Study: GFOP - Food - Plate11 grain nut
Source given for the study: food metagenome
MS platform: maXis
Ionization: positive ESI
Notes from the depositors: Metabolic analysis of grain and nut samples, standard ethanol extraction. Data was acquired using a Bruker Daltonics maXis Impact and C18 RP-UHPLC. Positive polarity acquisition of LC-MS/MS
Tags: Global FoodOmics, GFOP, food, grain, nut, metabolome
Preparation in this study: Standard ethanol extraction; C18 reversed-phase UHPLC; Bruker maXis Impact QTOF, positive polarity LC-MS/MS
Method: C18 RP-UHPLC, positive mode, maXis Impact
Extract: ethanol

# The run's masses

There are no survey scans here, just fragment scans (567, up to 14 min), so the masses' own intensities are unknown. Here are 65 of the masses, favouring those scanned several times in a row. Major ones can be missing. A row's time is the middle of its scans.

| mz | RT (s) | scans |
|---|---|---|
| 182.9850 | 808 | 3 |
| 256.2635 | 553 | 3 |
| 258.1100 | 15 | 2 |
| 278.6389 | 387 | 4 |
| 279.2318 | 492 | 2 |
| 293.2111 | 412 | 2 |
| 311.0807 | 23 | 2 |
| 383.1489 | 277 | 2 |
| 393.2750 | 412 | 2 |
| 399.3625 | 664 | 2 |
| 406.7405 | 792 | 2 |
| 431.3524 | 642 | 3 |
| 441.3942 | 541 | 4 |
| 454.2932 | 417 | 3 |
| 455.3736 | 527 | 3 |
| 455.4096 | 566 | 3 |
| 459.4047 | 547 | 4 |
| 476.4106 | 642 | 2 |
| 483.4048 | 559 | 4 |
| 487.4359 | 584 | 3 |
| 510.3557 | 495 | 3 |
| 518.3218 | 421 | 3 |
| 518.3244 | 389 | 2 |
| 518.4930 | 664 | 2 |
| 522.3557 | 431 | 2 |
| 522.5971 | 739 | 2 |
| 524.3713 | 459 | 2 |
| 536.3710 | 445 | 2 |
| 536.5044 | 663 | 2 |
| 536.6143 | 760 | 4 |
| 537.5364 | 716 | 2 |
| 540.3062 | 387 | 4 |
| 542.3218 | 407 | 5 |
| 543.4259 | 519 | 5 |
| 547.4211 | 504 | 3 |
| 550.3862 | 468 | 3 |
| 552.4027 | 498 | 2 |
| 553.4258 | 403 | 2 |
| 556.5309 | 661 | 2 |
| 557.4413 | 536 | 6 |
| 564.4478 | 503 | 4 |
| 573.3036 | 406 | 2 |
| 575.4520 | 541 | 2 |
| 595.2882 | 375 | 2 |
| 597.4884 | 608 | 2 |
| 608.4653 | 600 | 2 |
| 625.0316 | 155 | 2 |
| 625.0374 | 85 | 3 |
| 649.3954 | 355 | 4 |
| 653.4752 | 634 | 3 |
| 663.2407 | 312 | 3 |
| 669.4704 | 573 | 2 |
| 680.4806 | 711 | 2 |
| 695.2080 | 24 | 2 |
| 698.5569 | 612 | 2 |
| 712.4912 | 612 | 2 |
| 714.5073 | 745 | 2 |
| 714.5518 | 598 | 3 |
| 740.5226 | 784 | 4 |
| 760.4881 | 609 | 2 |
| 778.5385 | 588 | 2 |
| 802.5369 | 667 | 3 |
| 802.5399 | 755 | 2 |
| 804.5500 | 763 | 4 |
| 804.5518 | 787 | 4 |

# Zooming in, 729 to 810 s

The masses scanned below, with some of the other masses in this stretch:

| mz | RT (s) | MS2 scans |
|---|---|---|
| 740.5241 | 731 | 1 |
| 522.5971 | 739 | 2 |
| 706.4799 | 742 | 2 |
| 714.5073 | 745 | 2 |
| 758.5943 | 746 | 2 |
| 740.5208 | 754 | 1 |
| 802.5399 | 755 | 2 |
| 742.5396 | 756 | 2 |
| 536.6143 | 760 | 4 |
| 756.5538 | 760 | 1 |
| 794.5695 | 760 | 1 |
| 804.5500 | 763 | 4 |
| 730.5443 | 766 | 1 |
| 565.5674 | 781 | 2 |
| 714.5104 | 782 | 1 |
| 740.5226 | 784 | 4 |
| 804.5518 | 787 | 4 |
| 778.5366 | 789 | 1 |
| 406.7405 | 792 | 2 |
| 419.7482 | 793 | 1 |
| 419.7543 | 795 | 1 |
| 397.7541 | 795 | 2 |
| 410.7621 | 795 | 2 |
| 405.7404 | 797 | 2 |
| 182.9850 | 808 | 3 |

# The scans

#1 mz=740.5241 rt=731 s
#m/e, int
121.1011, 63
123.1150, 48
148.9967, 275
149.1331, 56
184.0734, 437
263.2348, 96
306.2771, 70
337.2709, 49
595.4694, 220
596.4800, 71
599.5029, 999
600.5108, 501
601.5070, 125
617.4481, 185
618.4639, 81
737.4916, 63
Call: Composition C41H75NO8P+; not identified further. Estimated probability 1.00.
Peak assignments: 121.1011 = C9H13+; 149.1331 = C11H17+; 184.0734 = C5H15NO4P+; 595.4694 = C32H68O7P+ (C9H7NO lost); 596.4800 = C35H67NO4P+ (C6H8O4 lost); 599.5029 = C39H67O4+ (C2H8NO4P lost); 600.5108 = C35H71NO4P+ (C6H4O4 lost); 618.4639 = C37H65NO4P+ (C4H10O4 lost)

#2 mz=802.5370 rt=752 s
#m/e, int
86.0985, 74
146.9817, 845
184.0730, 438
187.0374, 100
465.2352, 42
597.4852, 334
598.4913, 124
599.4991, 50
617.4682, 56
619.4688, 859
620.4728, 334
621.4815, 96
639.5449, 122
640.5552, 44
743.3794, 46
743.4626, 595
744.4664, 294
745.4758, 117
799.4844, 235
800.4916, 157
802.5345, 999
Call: Ion C44H78NNaO8P+, likely [M+Na]+ of C44H78NO8P; structure open. Estimated probability 0.89. Class: Glycerophospholipids.
Peak assignments: 146.9817 = C2H5NaO4P+; 599.4991 = C37H68NaO4+; 743.4626 = C41H69NaO8P+ (C3H9N lost); 745.4758 = C41H71NaO8P+ (C3H7N lost); 802.5345 = C44H78NNaO8P+ (precursor)

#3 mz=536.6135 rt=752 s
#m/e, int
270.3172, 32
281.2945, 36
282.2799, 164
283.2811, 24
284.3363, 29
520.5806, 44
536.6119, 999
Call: Best ion formula, uncertain: C37H78N+.

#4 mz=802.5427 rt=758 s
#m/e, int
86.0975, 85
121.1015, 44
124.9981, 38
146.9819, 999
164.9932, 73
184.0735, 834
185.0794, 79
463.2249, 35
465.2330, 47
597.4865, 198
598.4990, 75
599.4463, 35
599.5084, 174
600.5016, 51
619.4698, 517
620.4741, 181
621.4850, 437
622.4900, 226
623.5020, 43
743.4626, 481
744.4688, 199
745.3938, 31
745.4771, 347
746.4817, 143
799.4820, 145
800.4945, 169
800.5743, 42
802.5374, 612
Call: Best ion formula, uncertain: C46H77NO8P+.

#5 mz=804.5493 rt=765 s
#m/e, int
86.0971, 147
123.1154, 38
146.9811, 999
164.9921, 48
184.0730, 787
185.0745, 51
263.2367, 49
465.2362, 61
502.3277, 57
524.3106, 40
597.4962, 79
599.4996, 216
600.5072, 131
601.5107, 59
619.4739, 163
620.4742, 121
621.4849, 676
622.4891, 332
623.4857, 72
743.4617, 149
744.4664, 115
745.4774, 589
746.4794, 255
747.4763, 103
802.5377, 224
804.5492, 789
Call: Ion C44H80NNaO8P+, likely [M+Na]+ of C44H80NO8P; structure open. Estimated probability 0.82. Class: Glycerophospholipids.
Peak assignments: 86.0971 = C5H12N+; 146.9811 = C2H5NaO4P+; 164.9921 = C2H7NaO5P+; 263.2367 = C18H31O+; 599.4996 = C37H68NaO4+; 600.5072 = C33H72NNaO4P+; 619.4739 = C41H63O4+; 745.4774 = C41H71NaO8P+ (C3H9N lost); 804.5492 = C44H80NNaO8P+ (precursor)

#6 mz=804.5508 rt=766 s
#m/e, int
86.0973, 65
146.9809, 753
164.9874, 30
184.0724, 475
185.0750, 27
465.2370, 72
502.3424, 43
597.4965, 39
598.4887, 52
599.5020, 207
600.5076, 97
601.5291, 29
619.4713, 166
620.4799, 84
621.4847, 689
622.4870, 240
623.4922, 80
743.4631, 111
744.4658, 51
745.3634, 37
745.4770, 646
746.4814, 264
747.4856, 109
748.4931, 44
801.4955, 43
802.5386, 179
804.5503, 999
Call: Ion C44H80NNaO8P+, likely [M+Na]+ of C44H80NO8P; structure open. Estimated probability 0.81. Class: Glycerophospholipids.
Peak assignments: 86.0973 = C5H12N+; 146.9809 = C2H5NaO4P+; 465.2370 = C23H39NaO6P+; 502.3424 = C28H50NNaO3P+; 745.4770 = C41H71NaO8P+ (C3H9N lost); 804.5503 = C44H80NNaO8P+ (precursor)

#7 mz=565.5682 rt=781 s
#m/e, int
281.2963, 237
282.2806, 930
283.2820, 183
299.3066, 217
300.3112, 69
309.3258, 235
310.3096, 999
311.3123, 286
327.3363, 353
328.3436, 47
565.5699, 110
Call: [M+H]+ of C36H72N2O2; probably N-[2-(hexadecanoylamino)ethyl]octadecanamide, CCCCCCCCCCCCCCCCCC(=O)NCCNC(=O)CCCCCCCCCCCCCCC or a near isomer. Estimated probability 0.73.
Peak assignments: 299.3066 = C18H39N2O+; 309.3258 = C20H41N2+; 310.3096 = C20H40NO+; 327.3363 = C20H43N2O+; 565.5699 = C36H73N2O2+ (precursor)

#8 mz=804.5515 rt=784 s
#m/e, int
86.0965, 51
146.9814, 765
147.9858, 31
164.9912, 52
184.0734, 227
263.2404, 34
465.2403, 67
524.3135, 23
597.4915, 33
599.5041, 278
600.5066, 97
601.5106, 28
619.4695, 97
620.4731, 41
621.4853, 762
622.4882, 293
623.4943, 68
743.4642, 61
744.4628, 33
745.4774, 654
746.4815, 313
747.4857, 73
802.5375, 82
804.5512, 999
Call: Ion C44H80NNaO8P+, likely [M+Na]+ of C44H80NO8P; structure open. Estimated probability 0.82.
Peak assignments: 86.0965 = C5H12N+; 146.9814 = C2H5NaO4P+; 465.2403 = C25H38O6P+; 599.5041 = C39H67O4+; 745.4774 = C41H71NaO8P+ (C3H9N lost); 804.5512 = C44H80NNaO8P+ (precursor)

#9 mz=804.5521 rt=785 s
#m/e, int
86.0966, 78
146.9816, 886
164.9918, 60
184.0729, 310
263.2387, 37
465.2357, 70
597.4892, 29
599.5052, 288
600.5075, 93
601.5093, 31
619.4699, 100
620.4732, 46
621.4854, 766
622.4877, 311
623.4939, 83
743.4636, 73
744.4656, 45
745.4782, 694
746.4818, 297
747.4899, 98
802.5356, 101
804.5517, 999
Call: Ion C44H80NNaO8P+, likely [M+Na]+ of C44H80NO8P; structure open. Estimated probability 0.82.
Peak assignments: 86.0966 = C5H12N+; 146.9816 = C2H5NaO4P+; 164.9918 = C2H7NaO5P+; 599.5052 = C39H67O4+; 745.4782 = C41H71NaO8P+ (C3H9N lost); 804.5517 = C44H80NNaO8P+ (precursor)

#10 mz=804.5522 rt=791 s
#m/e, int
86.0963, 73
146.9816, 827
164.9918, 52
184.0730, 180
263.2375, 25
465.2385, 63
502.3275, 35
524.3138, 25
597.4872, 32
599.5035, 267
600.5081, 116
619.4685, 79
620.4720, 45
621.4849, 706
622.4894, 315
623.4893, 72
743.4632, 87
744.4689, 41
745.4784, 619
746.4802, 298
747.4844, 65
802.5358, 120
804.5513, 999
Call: Ion C44H80NNaO8P+, likely [M+Na]+ of C44H80NO8P; structure open. Estimated probability 0.82.
Peak assignments: 86.0963 = C5H12N+; 146.9816 = C2H5NaO4P+; 164.9918 = C2H7NaO5P+; 599.5035 = C39H67O4+; 745.4784 = C41H71NaO8P+ (C3H9N lost); 804.5513 = C44H80NNaO8P+ (precursor)

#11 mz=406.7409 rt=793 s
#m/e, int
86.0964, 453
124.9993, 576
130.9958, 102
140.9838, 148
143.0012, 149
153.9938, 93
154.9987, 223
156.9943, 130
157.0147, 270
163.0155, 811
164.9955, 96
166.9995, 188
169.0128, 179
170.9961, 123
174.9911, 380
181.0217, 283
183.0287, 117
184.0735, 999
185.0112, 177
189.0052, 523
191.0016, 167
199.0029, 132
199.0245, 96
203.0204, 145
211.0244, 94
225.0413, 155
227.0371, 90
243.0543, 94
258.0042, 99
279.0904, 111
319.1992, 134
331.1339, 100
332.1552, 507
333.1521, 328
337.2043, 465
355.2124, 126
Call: Small ions: 86.0964 C5H12N+.

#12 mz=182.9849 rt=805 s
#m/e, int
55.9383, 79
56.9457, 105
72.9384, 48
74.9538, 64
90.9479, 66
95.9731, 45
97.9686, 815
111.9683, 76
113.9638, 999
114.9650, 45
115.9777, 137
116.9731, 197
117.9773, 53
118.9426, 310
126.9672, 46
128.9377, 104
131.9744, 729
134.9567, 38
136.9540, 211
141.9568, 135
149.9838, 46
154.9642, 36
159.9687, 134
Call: Reads as inorganic or metal-containing ion. Estimated probability 0.80.

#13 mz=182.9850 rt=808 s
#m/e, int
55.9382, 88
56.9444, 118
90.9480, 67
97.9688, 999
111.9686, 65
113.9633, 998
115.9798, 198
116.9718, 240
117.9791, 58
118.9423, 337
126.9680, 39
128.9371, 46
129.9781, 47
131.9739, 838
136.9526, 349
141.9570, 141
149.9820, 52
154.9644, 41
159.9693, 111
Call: Reads as inorganic or metal-containing ion. Estimated probability 0.80.

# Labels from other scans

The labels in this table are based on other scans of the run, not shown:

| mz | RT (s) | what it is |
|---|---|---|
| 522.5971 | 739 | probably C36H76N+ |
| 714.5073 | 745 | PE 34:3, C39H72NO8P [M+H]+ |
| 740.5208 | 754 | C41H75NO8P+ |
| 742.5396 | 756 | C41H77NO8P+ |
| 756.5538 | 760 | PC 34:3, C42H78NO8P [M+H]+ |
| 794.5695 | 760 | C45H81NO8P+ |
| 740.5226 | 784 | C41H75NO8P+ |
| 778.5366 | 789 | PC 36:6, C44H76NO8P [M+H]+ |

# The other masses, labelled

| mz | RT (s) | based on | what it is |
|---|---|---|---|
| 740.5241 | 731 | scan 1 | C41H75NO8P+ |
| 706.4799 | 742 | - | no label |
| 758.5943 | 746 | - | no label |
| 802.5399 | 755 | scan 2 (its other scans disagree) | probably C44H78NO8P [M+Na]+ |
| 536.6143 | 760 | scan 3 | tentatively C37H78N+ |
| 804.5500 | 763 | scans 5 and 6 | probably C44H80NO8P [M+Na]+ |
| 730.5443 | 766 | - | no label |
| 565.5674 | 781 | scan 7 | likely N-[2-(hexadecanoylamino)ethyl]octadecanamide or an isomer, C36H72N2O2 [M+H]+, usually a lab contaminant |
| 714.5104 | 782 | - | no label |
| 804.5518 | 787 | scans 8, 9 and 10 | probably C44H80NO8P [M+Na]+ |
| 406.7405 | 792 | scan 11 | no label |
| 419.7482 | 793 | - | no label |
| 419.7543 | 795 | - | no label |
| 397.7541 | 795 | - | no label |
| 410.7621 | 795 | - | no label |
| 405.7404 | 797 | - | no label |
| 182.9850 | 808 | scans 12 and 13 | probably an inorganic or metal-containing ion |